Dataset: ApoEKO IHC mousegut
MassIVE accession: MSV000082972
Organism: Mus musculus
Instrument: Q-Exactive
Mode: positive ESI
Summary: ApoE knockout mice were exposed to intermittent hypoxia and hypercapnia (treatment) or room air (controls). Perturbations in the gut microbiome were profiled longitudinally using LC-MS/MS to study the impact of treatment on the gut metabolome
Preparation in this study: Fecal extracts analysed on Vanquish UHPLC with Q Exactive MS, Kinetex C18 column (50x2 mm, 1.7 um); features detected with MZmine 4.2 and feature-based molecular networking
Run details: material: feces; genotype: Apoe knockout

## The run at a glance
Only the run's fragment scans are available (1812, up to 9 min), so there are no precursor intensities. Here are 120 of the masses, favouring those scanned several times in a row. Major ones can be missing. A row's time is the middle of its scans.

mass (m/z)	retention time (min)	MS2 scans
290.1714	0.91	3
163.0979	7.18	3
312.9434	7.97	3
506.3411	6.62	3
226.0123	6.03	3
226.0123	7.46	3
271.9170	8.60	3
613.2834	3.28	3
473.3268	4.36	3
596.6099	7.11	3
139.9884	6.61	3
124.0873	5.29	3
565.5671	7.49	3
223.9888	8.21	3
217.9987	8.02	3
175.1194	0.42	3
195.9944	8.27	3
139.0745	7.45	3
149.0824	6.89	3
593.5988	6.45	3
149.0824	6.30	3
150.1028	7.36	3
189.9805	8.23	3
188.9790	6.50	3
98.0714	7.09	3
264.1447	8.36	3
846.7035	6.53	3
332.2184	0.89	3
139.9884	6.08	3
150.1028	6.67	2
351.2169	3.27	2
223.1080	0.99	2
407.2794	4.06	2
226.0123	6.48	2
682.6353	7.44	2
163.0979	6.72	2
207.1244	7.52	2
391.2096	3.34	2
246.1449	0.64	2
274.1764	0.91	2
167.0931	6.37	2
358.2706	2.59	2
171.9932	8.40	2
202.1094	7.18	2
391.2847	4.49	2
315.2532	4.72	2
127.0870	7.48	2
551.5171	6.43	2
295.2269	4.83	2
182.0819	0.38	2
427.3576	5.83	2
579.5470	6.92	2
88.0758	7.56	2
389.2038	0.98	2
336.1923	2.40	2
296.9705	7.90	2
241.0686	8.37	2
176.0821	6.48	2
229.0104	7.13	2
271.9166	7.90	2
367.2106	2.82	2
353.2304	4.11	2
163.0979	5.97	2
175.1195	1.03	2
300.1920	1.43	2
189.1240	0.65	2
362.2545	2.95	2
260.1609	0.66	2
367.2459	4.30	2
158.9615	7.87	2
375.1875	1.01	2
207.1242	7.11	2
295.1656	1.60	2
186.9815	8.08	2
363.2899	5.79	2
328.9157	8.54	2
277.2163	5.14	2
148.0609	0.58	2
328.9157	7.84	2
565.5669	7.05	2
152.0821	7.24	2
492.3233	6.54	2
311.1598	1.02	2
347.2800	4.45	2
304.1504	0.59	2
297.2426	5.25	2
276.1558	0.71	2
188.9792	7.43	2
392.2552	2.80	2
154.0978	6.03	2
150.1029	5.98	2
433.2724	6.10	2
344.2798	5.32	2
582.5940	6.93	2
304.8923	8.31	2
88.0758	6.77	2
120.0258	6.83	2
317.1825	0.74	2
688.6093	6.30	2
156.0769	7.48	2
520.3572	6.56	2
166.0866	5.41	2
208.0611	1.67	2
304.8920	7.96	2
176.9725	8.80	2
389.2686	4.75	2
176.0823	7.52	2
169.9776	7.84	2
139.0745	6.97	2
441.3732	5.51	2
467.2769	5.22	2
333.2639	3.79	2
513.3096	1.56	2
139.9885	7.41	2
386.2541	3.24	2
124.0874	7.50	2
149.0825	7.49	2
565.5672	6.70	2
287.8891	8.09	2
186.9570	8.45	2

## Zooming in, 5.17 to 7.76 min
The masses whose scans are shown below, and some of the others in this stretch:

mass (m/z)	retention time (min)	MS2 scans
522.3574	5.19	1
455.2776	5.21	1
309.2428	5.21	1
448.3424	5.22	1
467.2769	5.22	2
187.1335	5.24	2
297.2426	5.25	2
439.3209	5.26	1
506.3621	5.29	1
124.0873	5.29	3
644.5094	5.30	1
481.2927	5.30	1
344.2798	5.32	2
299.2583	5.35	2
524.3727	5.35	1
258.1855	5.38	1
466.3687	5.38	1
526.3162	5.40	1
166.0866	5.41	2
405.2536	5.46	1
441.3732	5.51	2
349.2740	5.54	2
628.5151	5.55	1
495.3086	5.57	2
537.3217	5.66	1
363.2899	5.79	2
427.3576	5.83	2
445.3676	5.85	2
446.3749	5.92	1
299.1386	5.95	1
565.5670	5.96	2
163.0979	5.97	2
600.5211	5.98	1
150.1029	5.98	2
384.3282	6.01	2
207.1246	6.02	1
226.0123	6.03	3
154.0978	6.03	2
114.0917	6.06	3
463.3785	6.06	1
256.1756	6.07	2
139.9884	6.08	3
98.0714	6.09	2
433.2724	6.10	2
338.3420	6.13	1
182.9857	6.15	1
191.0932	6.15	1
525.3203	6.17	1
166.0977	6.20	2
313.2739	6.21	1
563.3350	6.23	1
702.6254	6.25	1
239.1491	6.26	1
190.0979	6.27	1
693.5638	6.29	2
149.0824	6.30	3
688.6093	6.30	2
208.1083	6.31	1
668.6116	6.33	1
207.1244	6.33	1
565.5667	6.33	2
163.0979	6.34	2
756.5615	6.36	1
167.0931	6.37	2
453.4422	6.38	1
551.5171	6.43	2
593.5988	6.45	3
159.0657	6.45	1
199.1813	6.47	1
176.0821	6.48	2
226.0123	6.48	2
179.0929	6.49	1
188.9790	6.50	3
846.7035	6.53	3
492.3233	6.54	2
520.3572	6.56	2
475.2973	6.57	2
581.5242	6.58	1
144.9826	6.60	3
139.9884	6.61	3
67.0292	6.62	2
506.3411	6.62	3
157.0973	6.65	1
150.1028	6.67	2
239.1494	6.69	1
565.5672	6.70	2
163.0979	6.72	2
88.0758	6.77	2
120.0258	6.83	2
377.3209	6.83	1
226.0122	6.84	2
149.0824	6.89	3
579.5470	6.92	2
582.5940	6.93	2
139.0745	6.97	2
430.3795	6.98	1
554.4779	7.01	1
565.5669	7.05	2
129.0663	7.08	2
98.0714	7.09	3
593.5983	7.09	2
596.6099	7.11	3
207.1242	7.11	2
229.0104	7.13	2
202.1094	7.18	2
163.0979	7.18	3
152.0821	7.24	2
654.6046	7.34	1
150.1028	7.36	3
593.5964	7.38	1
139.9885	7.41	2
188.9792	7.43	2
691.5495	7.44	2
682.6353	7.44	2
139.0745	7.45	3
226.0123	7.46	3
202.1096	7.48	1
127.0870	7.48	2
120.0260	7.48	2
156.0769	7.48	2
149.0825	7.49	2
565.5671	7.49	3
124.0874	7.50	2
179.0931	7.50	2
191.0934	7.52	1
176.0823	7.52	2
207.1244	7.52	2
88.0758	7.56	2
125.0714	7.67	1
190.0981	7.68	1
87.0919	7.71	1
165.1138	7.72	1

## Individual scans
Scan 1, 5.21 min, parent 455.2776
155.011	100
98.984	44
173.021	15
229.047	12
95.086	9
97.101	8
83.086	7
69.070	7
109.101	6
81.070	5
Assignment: Composition C21H44O8P+; not identified further. Confidence 0.98. Class: Glycerophospholipids.
Assigned peaks: m/z 69.070 C5H9+; m/z 81.070 C6H9+; m/z 83.086 C6H11+; m/z 95.086 C7H11+; m/z 97.101 C7H13+; m/z 98.984 H4O4P+; m/z 109.101 C8H13+; m/z 155.011 C3H8O5P+; m/z 173.021 C3H10O6P+; m/z 229.047 C6H14O7P+

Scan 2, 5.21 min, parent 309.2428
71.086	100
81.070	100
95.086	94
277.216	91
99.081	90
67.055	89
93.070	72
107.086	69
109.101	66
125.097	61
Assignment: Composition C19H33O3+; not identified further. Confidence 1.00. Class: Fatty Acyls.
Assigned peaks: m/z 67.055 C5H7+; m/z 71.086 C5H11+; m/z 81.070 C6H9+; m/z 93.070 C7H9+; m/z 95.086 C7H11+; m/z 99.081 C6H11O+; m/z 107.086 C8H11+; m/z 109.101 C8H13+; m/z 125.097 C8H13O+ (C11H20O2 lost); m/z 277.216 C18H29O2+ (CH4O lost)

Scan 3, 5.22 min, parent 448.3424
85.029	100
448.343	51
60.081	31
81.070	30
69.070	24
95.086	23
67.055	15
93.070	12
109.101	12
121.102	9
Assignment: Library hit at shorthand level: CAR 20:4 | C27H45NO4 | [M+H]+. Compound class: acylcarnitine.
Assigned peaks: m/z 60.081 C3H10N+; m/z 67.055 C5H7+; m/z 69.070 C5H9+; m/z 81.070 C6H9+; m/z 85.029 C4H5O2+; m/z 93.070 C7H9+; m/z 95.086 C7H11+; m/z 109.101 C8H13+; m/z 121.102 C9H13+; m/z 448.343 precursor

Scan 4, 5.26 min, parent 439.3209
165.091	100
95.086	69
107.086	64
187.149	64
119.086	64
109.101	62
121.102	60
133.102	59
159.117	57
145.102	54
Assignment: Level 3: related to the [M+H-H2O]+ ion of 3-Hydroxy-11-ursen-28,13-olide, CC1CCC23CCC4(C)C5(C)CCC6C(C)(C)C(O)CCC6(C)C5C=CC4(OC2=O)C3C1C, with +O -CH2 (+1.9793 Da). That gives C29H43O3+. Treat the relationship as a lead only.
Assigned peaks: m/z 95.086 C7H11+; m/z 107.086 C8H11+; m/z 109.101 C8H13+; m/z 119.086 C9H11+; m/z 121.102 C9H13+; m/z 133.102 C10H13+; m/z 145.102 C11H13+; m/z 159.117 C12H15+; m/z 187.149 C14H19+

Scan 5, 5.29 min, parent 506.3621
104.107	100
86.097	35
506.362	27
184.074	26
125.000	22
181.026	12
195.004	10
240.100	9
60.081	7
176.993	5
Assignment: Ion C26H53NO6P+, likely [M+H]+ of C26H52NO6P; structure open. Confidence 0.92. Class: Glycerophospholipids.
Assigned peaks: m/z 60.081 C3H10N+; m/z 86.097 C5H12N+; m/z 104.107 C5H14NO+; m/z 125.000 C2H6O4P+; m/z 181.026 C5H10O5P+; m/z 184.074 C5H15NO4P+; m/z 240.100 C8H19NO5P+; m/z 506.362 precursor

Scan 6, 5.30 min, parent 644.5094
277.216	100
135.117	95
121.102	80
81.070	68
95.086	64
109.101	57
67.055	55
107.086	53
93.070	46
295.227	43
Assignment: Ion C36H70NO8+, likely [M+NH4]+ of C36H66O8; structure open. Confidence 0.94. Class: Fatty Acyls.
Assigned peaks: m/z 67.055 C5H7+; m/z 81.070 C6H9+; m/z 93.070 C7H9+; m/z 95.086 C7H11+; m/z 107.086 C8H11+; m/z 109.101 C8H13+; m/z 121.102 C9H13+; m/z 135.117 C10H15+; m/z 277.216 C18H29O2+; m/z 295.227 C18H31O3+

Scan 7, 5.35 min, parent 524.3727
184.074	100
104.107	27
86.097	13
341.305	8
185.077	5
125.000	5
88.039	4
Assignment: Fragments are those of a lysophosphatidylcholine. Mass fits LPC 18:0, C26H54NO7P, as [M+H]+.
Assigned peaks: m/z 86.097 C5H12N+; m/z 104.107 C5H14NO+; m/z 125.000 C2H6O4P+; m/z 184.074 C5H15NO4P+; m/z 341.305 C21H41O3+ (C5H14NO4P lost)

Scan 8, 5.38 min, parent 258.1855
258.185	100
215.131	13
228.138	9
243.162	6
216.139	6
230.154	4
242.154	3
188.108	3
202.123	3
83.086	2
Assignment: Composition C17H24NO+; not identified further. Confidence 0.99.
Assigned peaks: m/z 83.086 C6H11+ (C11H13NO lost); m/z 188.108 C12H14NO+ (C5H10 lost); m/z 202.123 C13H16NO+ (C4H8 lost); m/z 215.131 C14H17NO+•; m/z 216.139 C14H18NO+ (C3H6 lost); m/z 228.138 C15H18NO+ (C2H6 lost); m/z 230.154 C15H20NO+ (C2H4 lost); m/z 242.154 C16H20NO+ (CH4 lost); m/z 243.162 C16H21NO+•; m/z 258.185 precursor

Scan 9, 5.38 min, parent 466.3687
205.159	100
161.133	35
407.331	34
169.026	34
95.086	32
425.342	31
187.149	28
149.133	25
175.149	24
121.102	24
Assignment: Tentative composition C31H48NO2+. This ion alone may not settle the call. Confidence 0.68.
Assigned peaks: m/z 95.086 C7H11+; m/z 121.102 C9H13+; m/z 149.133 C11H17+; m/z 161.133 C12H17+; m/z 175.149 C13H19+; m/z 187.149 C14H19+; m/z 205.159 C14H21O+; m/z 407.331 C29H43O+ (C2H5NO lost); m/z 425.342 C29H45O2+ (C2H3N lost)

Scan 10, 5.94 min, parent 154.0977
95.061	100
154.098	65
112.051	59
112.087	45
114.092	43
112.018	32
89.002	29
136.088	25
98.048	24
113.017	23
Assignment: Composition C7H12N3O+; not identified further. Confidence 1.00.
Assigned peaks: m/z 95.061 C5H7N2+ (C2H5NO lost); m/z 112.051 C4H6N3O+ (C3H6 lost); m/z 112.087 C5H10N3+ (C2H2O lost); m/z 114.092 C6H12NO+ (CN2 lost); m/z 136.088 C7H10N3+ (H2O lost); m/z 154.098 precursor

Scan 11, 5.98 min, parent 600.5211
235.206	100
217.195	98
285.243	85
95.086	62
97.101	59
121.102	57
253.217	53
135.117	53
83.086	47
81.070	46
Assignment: Ion C35H70NO6+, likely [M+NH4]+ of C35H66O6; structure open. Confidence 0.84.
Assigned peaks: m/z 81.070 C6H9+; m/z 83.086 C6H11+; m/z 95.086 C7H11+; m/z 97.101 C7H13+; m/z 121.102 C9H13+; m/z 135.117 C10H15+; m/z 217.195 C16H25+; m/z 235.206 C16H27O+; m/z 253.217 C16H29O2+; m/z 285.243 C17H33O3+

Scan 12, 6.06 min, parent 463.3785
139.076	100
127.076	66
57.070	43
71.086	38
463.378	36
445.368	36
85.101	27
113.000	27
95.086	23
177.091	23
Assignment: Composition C29H51O4+; not identified further. Confidence 0.92.
Assigned peaks: m/z 57.070 C4H9+; m/z 71.086 C5H11+; m/z 85.101 C6H13+; m/z 95.086 C7H11+; m/z 127.076 C7H11O2+; m/z 139.076 C8H11O2+; m/z 177.091 C11H13O2+; m/z 445.368 C29H49O3+ (H2O lost); m/z 463.378 precursor

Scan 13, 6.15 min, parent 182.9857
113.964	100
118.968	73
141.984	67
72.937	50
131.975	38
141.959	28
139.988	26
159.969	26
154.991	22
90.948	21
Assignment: Reads as inorganic or metal-containing ion. Confidence 0.80.

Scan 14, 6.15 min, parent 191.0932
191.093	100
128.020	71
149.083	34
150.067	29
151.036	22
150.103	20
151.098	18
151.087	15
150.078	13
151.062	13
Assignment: Tentative composition C9H11N4O+. A better scan would help confirm this.

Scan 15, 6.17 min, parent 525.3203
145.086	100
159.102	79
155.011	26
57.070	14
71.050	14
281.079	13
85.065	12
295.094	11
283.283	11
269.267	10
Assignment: Tentative composition C25H50O9P+.
Assigned peaks: m/z 57.070 C4H9+; m/z 71.050 C4H7O+; m/z 85.065 C5H9O+; m/z 145.086 C7H13O3+; m/z 155.011 C3H8O5P+; m/z 159.102 C8H15O3+; m/z 281.079 C10H18O7P+; m/z 295.094 C11H20O7P+

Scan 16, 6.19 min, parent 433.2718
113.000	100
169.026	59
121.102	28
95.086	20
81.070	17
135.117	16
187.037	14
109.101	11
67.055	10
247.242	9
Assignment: Ion C22H42O6P+, likely [M+H]+ of C22H41O6P; structure open. Confidence 0.85.
Ranked candidates: 26% CCCCCCCCC=CCCCCCCCC(=O)OCC1COP(=O)(OC)O1 as [M+H]+; 9% CCCCCC=CCC=CCCCCCCC=COCC(O)COP(=O)(O)OC as [M+H]+ (in silico); 3% CCCCCCCCC=CCCCCCCCC(=O)OCC(O)COP(=O)(O)OC as [M+H-H2O]+; 62% something else
Assigned peaks: m/z 67.055 C5H7+; m/z 81.070 C6H9+; m/z 95.086 C7H11+; m/z 109.101 C8H13+; m/z 113.000 CH6O4P+; m/z 121.102 C9H13+; m/z 135.117 C10H15+; m/z 169.026 C4H10O5P+; m/z 187.037 C4H12O6P+; m/z 247.242 C18H31+ (C4H11O6P lost)

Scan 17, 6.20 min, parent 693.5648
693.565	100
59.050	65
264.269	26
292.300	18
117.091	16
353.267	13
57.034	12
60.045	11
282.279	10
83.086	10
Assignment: Tentative composition C40H78NaO7+. Confidence 0.78.
Assigned peaks: m/z 57.034 C3H5O+; m/z 59.050 C3H7O+; m/z 83.086 C6H11+; m/z 117.091 C6H13O2+; m/z 353.267 C19H38NaO4+; m/z 693.565 precursor

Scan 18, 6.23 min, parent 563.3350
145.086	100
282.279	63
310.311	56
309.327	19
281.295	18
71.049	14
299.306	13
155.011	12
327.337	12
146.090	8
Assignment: Tentative composition C28H52O9P+. This ion alone may not settle the call.

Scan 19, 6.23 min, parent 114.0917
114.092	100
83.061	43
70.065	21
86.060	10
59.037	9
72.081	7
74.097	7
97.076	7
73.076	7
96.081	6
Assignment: Ion C6H12NO+, likely [M+H]+ of C6H11NO; structure open. Confidence 0.76.
Ranked candidates for C6H11NO [M+H]+: 48% Caprolactam, OC1=NCCCCC1; 6% 3-iminohexan-2-one, CCCC(=N)C(C)=O; 46% something else
Assigned peaks: m/z 70.065 C4H8N+ (C2H4O lost); m/z 72.081 C4H10N+ (C2H2O lost); m/z 86.060 C4H8NO+ (C2H4 lost); m/z 96.081 C6H10N+ (H2O lost); m/z 114.092 precursor

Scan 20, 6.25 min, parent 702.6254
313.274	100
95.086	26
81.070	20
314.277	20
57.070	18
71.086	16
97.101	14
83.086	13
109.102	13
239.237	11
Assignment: Tentative composition C41H84NO7+. Confidence 0.72.
Assigned peaks: m/z 57.070 C4H9+; m/z 71.086 C5H11+; m/z 81.070 C6H9+; m/z 83.086 C6H11+; m/z 95.086 C7H11+; m/z 97.101 C7H13+; m/z 109.102 C8H13+; m/z 239.237 C16H31O+; m/z 313.274 C19H37O3+

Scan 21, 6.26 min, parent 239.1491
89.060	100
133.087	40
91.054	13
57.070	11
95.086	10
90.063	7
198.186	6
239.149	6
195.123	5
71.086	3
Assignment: [M+H]+ of C10H22O6, probably pentaethylene glycol, OCCOCCOCCOCCOCCO. Confidence 0.85. Class: Organooxygen compounds.
Ranked candidates for C10H22O6 [M+H]+: 85% pentaethylene glycol, OCCOCCOCCOCCOCCO; 15% something else
Assigned peaks: m/z 57.070 C4H9+ (C6H14O6 lost); m/z 89.060 C4H9O2+ (*CCOCCO); m/z 91.054 C7H7+; m/z 95.086 C7H11+; m/z 133.087 C6H13O3+ (*CCOCCOCCO); m/z 195.123 C8H19O5+ (C2H4O lost); m/z 239.149 precursor

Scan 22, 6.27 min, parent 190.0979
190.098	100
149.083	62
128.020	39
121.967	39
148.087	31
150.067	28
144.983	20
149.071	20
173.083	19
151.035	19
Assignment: Tentative composition C10H12N3O+. The call may need more than this one scan.

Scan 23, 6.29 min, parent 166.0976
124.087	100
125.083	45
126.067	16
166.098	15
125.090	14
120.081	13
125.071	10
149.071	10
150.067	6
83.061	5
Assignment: Ion C8H12N3O+, likely [M+H]+ of C8H11N3O; structure open. Confidence 0.87.
Ranked candidates for C8H11N3O [M+H]+: 9% N-(2,5-dimethylpyrimidin-4-yl)acetamide, CC(=O)Nc1nc(C)ncc1C (in silico); 4% CC(=O)Nc1cnc(C)nc1C (in silico); 4% CC(=O)Nc1nc(C)cnc1C (in silico); 83% something else
Assigned peaks: m/z 83.061 C4H7N2+ (C4H5NO lost); m/z 124.087 C6H10N3+ (C2H2O lost); m/z 125.071 C6H9N2O+ (C2H3N lost); m/z 126.067 C5H8N3O+ (C3H4 lost); m/z 149.071 C8H9N2O+ (NH3 lost); m/z 150.067 C7H8N3O+ (CH4 lost); m/z 166.098 precursor

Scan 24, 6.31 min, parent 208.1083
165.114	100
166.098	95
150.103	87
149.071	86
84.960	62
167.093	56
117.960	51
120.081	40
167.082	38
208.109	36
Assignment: Tentative composition C10H14N3O2+. The call may need more than this one scan. Confidence 0.83.
Assigned peaks: m/z 120.081 C8H10N+ (C2H4N2O2 lost); m/z 149.071 C8H9N2O+ (C2H5NO lost); m/z 150.103 C8H12N3+ (C2H2O2 lost); m/z 166.098 C8H12N3O+ (C2H2O lost); m/z 167.082 C8H11N2O2+ (C2H3N lost); m/z 208.109 precursor

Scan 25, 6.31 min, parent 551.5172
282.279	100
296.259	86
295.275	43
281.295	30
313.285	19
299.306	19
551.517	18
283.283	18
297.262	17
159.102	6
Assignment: Tentative composition C34H67N2O3+. Confidence 0.84.
Assigned peaks: m/z 159.102 C8H15O3+; m/z 281.295 C18H37N2+; m/z 282.279 C18H36NO+; m/z 295.275 C18H35N2O+; m/z 296.259 C18H34NO2+; m/z 299.306 C18H39N2O+; m/z 313.285 C18H37N2O2+; m/z 551.517 precursor

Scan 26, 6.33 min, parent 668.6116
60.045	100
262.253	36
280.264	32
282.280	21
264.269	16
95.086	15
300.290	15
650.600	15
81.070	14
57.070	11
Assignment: Mass differences fit H2O to 650.600. Low-mass fragments fit 95.086 C7H11+, 81.070 C6H9+, 60.045 C2H6NO+, 57.070 C4H9+. Tentative formulas, best first: C41H83NO3P+, score 0.24.

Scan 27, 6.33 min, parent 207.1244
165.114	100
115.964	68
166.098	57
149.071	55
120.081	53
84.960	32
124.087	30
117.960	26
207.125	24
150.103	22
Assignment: Composition C10H15N4O+; not identified further. A better scan would help confirm this. Confidence 0.97.
Assigned peaks: m/z 120.081 C8H10N+ (C2H5N3O lost); m/z 124.087 C6H10N3+ (C4H5NO lost); m/z 149.071 C8H9N2O+ (C2H6N2 lost); m/z 150.103 C8H12N3+ (C2H3NO lost); m/z 165.114 C8H13N4+ (C2H2O lost); m/z 166.098 C8H12N3O+ (C2H3N lost); m/z 207.125 precursor

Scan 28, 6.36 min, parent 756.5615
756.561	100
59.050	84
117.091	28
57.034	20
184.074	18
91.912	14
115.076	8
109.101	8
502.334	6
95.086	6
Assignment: Lipid HexCer 34:0;O4 (C40H79NO10, [M+Na]+); chains and positions are not fixed. This ion alone may not settle the call. Confidence 0.90.
Assigned peaks: m/z 57.034 C3H5O+; m/z 59.050 C3H7O+; m/z 95.086 C7H11+; m/z 109.101 C8H13+; m/z 115.076 C6H11O2+; m/z 117.091 C6H13O2+; m/z 756.561 precursor

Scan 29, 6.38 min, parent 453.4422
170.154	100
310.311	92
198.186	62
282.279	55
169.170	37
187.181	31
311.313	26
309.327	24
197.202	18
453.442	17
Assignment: Ion C28H57N2O2+, likely [M+H]+ of C28H56N2O2; structure open. Confidence 0.98.
Ranked candidates for C28H56N2O2 [M+H]+: 48% N-[2-(octanoylamino)ethyl]octadecanamide, CCCCCCCCCCCCCCCCCC(=O)NCCNC(=O)CCCCCCC; 3% CCCCCCCCCCCCCCCC(=O)NCCNC(=O)CCCCCCCCC (in silico); 49% something else
Assigned peaks: m/z 169.170 C10H21N2+; m/z 170.154 C10H20NO+; m/z 187.181 C10H23N2O+; m/z 197.202 C12H25N2+; m/z 198.186 C12H24NO+; m/z 282.279 C18H36NO+ (C10H21NO lost); m/z 309.327 C20H41N2+ (C8H16O2 lost); m/z 310.311 C20H40NO+ (C8H17NO lost); m/z 453.442 precursor

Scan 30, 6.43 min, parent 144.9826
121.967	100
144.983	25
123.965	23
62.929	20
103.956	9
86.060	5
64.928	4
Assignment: Reads as inorganic or metal-containing ion. Confidence 0.80.

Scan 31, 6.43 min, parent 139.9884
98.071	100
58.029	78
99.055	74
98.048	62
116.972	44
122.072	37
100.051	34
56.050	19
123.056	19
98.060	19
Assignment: Not annotated.

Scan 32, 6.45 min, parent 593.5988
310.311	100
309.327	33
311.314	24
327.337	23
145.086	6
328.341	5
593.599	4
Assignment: [M+H]+ of C38H76N2O2; probably CCCCCCCCCCCCCCCCCC(=O)NCCNC(=O)CCCCCCCCCCCCCCCCC or a near isomer. Confidence 0.75. Class: Fatty Acyls.
Assigned peaks: m/z 309.327 C20H41N2+; m/z 310.311 C20H40NO+; m/z 327.337 C20H43N2O+; m/z 593.599 precursor

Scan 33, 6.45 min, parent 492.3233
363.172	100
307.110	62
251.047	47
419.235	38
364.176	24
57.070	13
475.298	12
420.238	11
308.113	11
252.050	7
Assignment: Tentatively bis(2,4-ditert-butylphenyl) hydrogen phosphate, CC(C)(C)c1ccc(OP(=O)(O)Oc2ccc(C(C)(C)C)cc2C(C)(C)C)c(C(C)(C)C)c1 (C28H43O4P, [M+NH4]+). Confidence 0.64. Class: Organic phosphoric acids and derivatives.
Ranked candidates for C28H43O4P [M+NH4]+: 64% bis(2,4-ditert-butylphenyl) hydrogen phosphate, CC(C)(C)c1ccc(OP(=O)(O)Oc2ccc(C(C)(C)C)cc2C(C)(C)C)c(C(C)(C)C)c1; 4% bis(2,6-ditert-butylphenyl) hydrogen phosphate, CC(C)(C)c1cccc(C(C)(C)C)c1OP(=O)(O)Oc1c(C(C)(C)C)cccc1C(C)(C)C; 3% bis(3,5-ditert-butylphenyl) hydrogen phosphate, CC(C)(C)c1cc(OP(=O)(O)Oc2cc(C(C)(C)C)cc(C(C)(C)C)c2)cc(C(C)(C)C)c1; 29% something else
Assigned peaks: m/z 57.070 C4H9+; m/z 251.047 C12H12O4P+; m/z 307.110 C16H20O4P+ (C12H27N lost); m/z 363.172 C20H28O4P+ (C8H19N lost); m/z 419.235 C24H36O4P+ (C4H11N lost); m/z 475.298 C28H44O4P+ (NH3 lost)

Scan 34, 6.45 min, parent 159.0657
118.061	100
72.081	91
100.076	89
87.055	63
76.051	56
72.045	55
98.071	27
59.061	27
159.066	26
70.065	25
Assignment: Low-mass fragments fit 98.071 C4H8N3+, 87.055 C3H7N2O+.

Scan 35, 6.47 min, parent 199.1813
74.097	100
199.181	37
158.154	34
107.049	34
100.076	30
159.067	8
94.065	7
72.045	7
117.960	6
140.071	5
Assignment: Tentative composition C11H23N2O+. Confidence 0.87. Class: Organic carbonic acids and derivatives.
Assigned peaks: m/z 72.045 C3H6NO+ (C8H17N lost); m/z 74.097 C4H12N+ (C7H11NO lost); m/z 94.065 C6H8N+; m/z 100.076 C5H10NO+ (C6H13N lost); m/z 107.049 C7H7O+; m/z 158.154 C9H20NO+ (C2H3N lost); m/z 199.181 precursor

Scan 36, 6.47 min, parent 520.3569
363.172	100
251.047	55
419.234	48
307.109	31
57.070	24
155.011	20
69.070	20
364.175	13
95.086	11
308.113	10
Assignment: Low-mass fragments fit 95.086 C7H11+, 69.070 C5H9+, 57.070 C4H9+.

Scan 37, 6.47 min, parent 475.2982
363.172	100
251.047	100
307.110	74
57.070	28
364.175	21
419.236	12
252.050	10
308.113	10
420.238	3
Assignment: Elutes with scan 33, and the two masses fit one molecule, C28H43O4P, as [M+NH4]+ there and [M+H]+ here. The ion is then C28H44O4P+.
Assigned peaks: m/z 57.070 C4H9+; m/z 251.047 C12H12O4P+; m/z 307.110 C16H20O4P+ (C12H24 lost); m/z 363.172 C20H28O4P+ (C8H16 lost); m/z 419.236 C24H36O4P+ (C4H8 lost)

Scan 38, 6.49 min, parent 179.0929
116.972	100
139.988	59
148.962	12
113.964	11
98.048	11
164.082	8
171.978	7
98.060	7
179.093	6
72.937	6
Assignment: Tentative composition C8H11N4O+. This ion alone may not settle the call. Much of the strong signal is not assigned to this ion.

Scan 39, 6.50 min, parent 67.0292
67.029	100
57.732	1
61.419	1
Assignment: Tentative composition C3H3N2+. May be an in-source fragment.

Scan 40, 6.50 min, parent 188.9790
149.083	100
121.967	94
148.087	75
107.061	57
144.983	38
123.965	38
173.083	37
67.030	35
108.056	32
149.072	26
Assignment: Unknown.

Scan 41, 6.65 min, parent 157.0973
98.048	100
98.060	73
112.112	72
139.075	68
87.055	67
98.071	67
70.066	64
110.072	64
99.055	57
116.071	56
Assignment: Composition C7H13N2O2+; not identified further. Confidence 0.99.
Assigned peaks: m/z 70.066 C4H8N+ (C3H5NO2 lost); m/z 87.055 C3H7N2O+ (C4H6O lost); m/z 98.060 C5H8NO+ (C2H5NO lost); m/z 99.055 C4H7N2O+ (C3H6O lost); m/z 116.071 C5H10NO2+ (C2H3N lost)

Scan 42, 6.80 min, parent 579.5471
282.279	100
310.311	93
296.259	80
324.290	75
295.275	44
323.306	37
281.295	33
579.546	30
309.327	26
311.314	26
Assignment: Ion C36H71N2O3+, likely [M+H]+ of C36H70N2O3; structure open. Confidence 0.80.
Ranked candidates for C36H70N2O3 [M+H]+: 15% CCCCCCCCCCCCCCCC(=O)NCCN(C(C)=O)C(=O)CCCCCCCCCCCCCCC (in silico); 85% something else
Assigned peaks: m/z 281.295 C18H37N2+; m/z 282.279 C18H36NO+; m/z 295.275 C18H35N2O+; m/z 296.259 C18H34NO2+; m/z 309.327 C20H41N2+; m/z 310.311 C20H40NO+; m/z 323.306 C20H39N2O+; m/z 324.290 C20H38NO2+; m/z 579.546 precursor

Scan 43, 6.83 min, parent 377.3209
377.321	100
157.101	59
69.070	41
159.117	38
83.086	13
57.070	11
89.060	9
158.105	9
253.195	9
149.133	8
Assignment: Composition C28H41+; not identified further. Confidence 0.99.
Ranked candidates for C28H44O2 [M+H-2H2O]+: 6% CC1=C(C=CC2=CCCC3(C)C2CCC3C(C)C=CC(C)C(C)C)CC(O)CC1O; 5% CC(C)C(C)C=CC(C)C1CCC2C3=C(CCC21C)C1(C)CCC(O)CC1(O)C=C3 (in silico); 89% something else
Assigned peaks: m/z 57.070 C4H9+; m/z 69.070 C5H9+; m/z 83.086 C6H11+; m/z 149.133 C11H17+; m/z 157.101 C12H13+; m/z 159.117 C12H15+; m/z 253.195 C19H25+ (C9H16 lost); m/z 377.321 precursor

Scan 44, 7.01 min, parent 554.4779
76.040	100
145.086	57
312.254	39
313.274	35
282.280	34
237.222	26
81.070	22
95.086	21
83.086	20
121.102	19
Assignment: Composition C33H64NO5+; not identified further. Confidence 1.00. Class: Carboxylic acids and derivatives.
Assigned peaks: m/z 76.040 C2H6NO2+; m/z 81.070 C6H9+; m/z 83.086 C6H11+; m/z 95.086 C7H11+; m/z 121.102 C9H13+; m/z 145.086 C7H13O3+; m/z 237.222 C16H29O+; m/z 282.280 C18H36NO+; m/z 312.254 C18H34NO3+; m/z 313.274 C19H37O3+

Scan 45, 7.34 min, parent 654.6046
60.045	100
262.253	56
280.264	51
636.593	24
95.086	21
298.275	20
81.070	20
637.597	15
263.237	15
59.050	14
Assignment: Composition C40H80NO5+; not identified further. Confidence 1.00. Class: Sphingolipids.
Assigned peaks: m/z 59.050 C3H7O+; m/z 60.045 C2H6NO+; m/z 81.070 C6H9+; m/z 95.086 C7H11+; m/z 262.253 C18H32N+; m/z 263.237 C18H31O+; m/z 280.264 C18H34NO+; m/z 298.275 C18H36NO2+; m/z 636.593 C40H78NO4+ (H2O lost)

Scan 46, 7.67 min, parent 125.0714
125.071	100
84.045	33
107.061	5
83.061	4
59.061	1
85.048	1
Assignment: Composition C6H9N2O+; not identified further. Confidence 1.00.
Assigned peaks: m/z 59.061 C2H7N2+ (C4H2O lost); m/z 83.061 C4H7N2+ (C2H2O lost); m/z 84.045 C4H6NO+ (C2H3N lost); m/z 107.061 C6H7N2+ (H2O lost); m/z 125.071 precursor

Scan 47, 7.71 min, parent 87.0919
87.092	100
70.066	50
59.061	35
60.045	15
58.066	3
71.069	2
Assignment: Ion C4H11N2+, likely [M+H]+ of C4H10N2; structure open. Confidence 0.88.
Ranked candidates for C4H10N2 [M+H]+: 40% Piperazine, C1CNCCN1; 5% 2-methylazetidin-2-amine, CC1(N)CCN1; 4% pyrrolidin-3-amine, NC1CCNC1; 51% something else
Assigned peaks: m/z 58.066 C3H8N+ (CH3N lost); m/z 59.061 C2H7N2+ (C2H4 lost); m/z 70.066 C4H8N+ (NH3 lost); m/z 87.092 precursor

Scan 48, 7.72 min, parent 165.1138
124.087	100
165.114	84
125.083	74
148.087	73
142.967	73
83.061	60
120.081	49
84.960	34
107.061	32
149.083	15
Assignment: Tentative composition C8H13N4+. Confidence 0.86.
Assigned peaks: m/z 83.061 C4H7N2+ (C4H6N2 lost); m/z 107.061 C6H7N2+ (C2H6N2 lost); m/z 124.087 C6H10N3+ (C2H3N lost); m/z 125.083 C5H9N4+ (C3H4 lost); m/z 148.087 C8H10N3+ (NH3 lost); m/z 149.083 C7H9N4+ (CH4 lost); m/z 165.114 precursor

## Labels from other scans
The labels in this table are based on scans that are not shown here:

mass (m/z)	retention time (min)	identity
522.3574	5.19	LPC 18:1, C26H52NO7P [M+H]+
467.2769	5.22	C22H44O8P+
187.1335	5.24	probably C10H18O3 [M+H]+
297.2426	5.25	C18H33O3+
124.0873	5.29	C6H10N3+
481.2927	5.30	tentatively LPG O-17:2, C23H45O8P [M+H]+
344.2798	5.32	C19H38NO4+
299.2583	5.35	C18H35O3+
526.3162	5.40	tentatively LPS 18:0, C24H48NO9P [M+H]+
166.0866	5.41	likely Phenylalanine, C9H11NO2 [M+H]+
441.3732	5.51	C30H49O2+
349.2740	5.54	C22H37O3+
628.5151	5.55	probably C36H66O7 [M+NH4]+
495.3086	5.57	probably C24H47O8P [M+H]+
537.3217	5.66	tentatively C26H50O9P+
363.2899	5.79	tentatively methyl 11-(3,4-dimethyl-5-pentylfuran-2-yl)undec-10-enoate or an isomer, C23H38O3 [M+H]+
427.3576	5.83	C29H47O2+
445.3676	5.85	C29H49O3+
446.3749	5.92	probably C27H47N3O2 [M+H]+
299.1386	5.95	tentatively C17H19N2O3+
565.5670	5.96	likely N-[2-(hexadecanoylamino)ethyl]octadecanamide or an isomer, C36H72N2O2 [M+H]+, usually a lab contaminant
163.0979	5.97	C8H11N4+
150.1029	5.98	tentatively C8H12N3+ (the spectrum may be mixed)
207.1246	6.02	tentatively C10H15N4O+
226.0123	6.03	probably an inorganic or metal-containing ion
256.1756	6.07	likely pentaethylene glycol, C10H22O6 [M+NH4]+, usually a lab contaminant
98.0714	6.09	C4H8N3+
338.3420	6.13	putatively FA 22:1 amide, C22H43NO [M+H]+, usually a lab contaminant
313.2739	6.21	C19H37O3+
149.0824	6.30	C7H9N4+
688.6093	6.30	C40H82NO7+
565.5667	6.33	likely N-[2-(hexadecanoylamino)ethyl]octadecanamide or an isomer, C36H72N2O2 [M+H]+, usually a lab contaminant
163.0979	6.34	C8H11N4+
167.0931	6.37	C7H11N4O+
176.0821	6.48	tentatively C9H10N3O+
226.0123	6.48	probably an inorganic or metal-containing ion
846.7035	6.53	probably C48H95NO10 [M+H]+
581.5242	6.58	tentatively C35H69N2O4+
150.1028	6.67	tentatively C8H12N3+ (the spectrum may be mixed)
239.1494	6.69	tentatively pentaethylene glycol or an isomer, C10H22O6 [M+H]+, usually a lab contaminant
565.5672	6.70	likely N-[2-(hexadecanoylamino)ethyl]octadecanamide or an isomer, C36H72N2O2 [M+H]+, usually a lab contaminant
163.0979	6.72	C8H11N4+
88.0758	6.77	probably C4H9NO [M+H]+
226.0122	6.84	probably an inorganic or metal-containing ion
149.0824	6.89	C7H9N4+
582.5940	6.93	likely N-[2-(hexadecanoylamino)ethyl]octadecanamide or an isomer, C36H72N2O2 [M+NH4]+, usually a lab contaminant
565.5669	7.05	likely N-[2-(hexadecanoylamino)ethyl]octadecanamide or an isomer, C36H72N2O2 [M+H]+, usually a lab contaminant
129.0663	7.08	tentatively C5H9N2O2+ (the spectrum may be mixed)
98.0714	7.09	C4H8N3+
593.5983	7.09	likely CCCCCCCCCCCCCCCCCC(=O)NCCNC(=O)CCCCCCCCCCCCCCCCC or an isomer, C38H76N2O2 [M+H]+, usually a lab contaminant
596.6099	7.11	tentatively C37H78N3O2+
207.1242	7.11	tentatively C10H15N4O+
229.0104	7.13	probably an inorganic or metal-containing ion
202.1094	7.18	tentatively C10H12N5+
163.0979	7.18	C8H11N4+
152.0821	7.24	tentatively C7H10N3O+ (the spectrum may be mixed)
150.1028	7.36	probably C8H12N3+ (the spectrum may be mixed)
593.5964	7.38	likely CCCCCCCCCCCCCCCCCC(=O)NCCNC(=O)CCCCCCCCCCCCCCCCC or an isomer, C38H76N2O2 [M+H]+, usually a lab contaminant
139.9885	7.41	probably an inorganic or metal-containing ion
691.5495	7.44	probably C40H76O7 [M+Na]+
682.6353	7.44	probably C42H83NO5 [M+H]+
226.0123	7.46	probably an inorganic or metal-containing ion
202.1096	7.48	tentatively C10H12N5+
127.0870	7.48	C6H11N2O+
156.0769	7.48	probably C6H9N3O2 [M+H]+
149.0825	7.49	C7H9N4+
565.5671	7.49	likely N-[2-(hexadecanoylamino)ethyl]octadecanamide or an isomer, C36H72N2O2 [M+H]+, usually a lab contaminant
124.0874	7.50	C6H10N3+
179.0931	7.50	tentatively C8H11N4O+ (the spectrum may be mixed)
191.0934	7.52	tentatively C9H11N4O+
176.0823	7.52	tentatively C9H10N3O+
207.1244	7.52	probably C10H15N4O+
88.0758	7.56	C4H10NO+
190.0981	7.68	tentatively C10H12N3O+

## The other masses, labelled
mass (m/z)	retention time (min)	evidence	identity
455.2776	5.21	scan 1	C21H44O8P+
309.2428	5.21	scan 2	C19H33O3+
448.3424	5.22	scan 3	putatively CAR 20:4, C27H45NO4 [M+H]+
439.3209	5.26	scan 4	C29H43O3+
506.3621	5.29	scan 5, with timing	probably [M+H-H2O]+ of the molecule that gives 524.3727 (LPC 18:0)
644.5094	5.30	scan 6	probably C36H66O8 [M+NH4]+
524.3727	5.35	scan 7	LPC 18:0, C26H54NO7P [M+H]+
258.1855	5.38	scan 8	C17H24NO+
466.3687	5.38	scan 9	tentatively C31H48NO2+
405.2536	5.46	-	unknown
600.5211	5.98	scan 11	probably C35H66O6 [M+NH4]+
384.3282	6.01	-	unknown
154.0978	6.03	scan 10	C7H12N3O+
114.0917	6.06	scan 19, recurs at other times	probably C6H11NO [M+H]+ (perhaps background, or a peak's tail)
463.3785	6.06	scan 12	C29H51O4+
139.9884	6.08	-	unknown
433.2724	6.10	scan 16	probably C22H41O6P [M+H]+
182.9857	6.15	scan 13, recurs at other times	probably an inorganic or metal-containing ion (perhaps background, or a peak's tail)
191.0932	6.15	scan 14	tentatively C9H11N4O+
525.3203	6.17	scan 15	tentatively C25H50O9P+
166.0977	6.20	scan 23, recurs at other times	probably C8H11N3O [M+H]+ (perhaps background, or a peak's tail)
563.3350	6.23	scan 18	tentatively C28H52O9P+
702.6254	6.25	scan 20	tentatively C41H84NO7+
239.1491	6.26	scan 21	likely pentaethylene glycol, C10H22O6 [M+H]+, usually a lab contaminant
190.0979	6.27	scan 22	tentatively C10H12N3O+
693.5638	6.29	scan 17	tentatively C40H78NaO7+
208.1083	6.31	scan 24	tentatively C10H14N3O2+
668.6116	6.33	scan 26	unknown
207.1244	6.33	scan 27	probably C10H15N4O+
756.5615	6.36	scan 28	likely HexCer 34:0;O4, C40H79NO10 [M+Na]+
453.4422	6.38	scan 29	probably C28H56N2O2 [M+H]+
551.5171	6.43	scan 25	tentatively C34H67N2O3+
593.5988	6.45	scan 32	likely CCCCCCCCCCCCCCCCCC(=O)NCCNC(=O)CCCCCCCCCCCCCCCCC or an isomer, C38H76N2O2 [M+H]+, usually a lab contaminant
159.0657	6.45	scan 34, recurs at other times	unknown (perhaps background, or a peak's tail)
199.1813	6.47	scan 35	tentatively C11H23N2O+
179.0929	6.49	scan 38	tentatively C8H11N4O+ (the spectrum may be mixed)
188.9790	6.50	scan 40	unknown
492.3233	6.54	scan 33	tentatively bis(2,4-ditert-butylphenyl) hydrogen phosphate, C28H43O4P [M+NH4]+, usually a lab contaminant
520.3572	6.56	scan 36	unknown
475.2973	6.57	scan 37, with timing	probably [M+H]+ of the molecule that gives 492.3233 (C28H43O4P), usually a lab contaminant
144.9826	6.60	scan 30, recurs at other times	probably an inorganic or metal-containing ion (perhaps background, or a peak's tail)
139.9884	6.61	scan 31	unknown
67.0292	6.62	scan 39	tentatively C3H3N2+
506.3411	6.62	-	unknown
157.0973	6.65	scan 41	C7H13N2O2+
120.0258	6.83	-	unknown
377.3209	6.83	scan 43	C28H41+
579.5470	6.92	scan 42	probably C36H70N2O3 [M+H]+
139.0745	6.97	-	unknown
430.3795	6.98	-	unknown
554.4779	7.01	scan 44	C33H64NO5+
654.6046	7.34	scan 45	C40H80NO5+
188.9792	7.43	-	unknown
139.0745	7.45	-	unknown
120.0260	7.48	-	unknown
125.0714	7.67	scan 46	C6H9N2O+
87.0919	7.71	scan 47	probably C4H10N2 [M+H]+
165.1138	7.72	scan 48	tentatively C8H13N4+

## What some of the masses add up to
- At 5.35 min, 2 masses probably come from one molecule, LPC 18:0 (C26H54NO7P): 524.3727 [M+H]+ and 506.3621 [M+H-H2O]+.
- At 6.54 min, 2 masses probably come from one molecule, tentatively bis(2,4-ditert-butylphenyl) hydrogen phosphate (C28H43O4P), usually a lab contaminant: 492.3233 [M+NH4]+ and 475.2973 [M+H]+.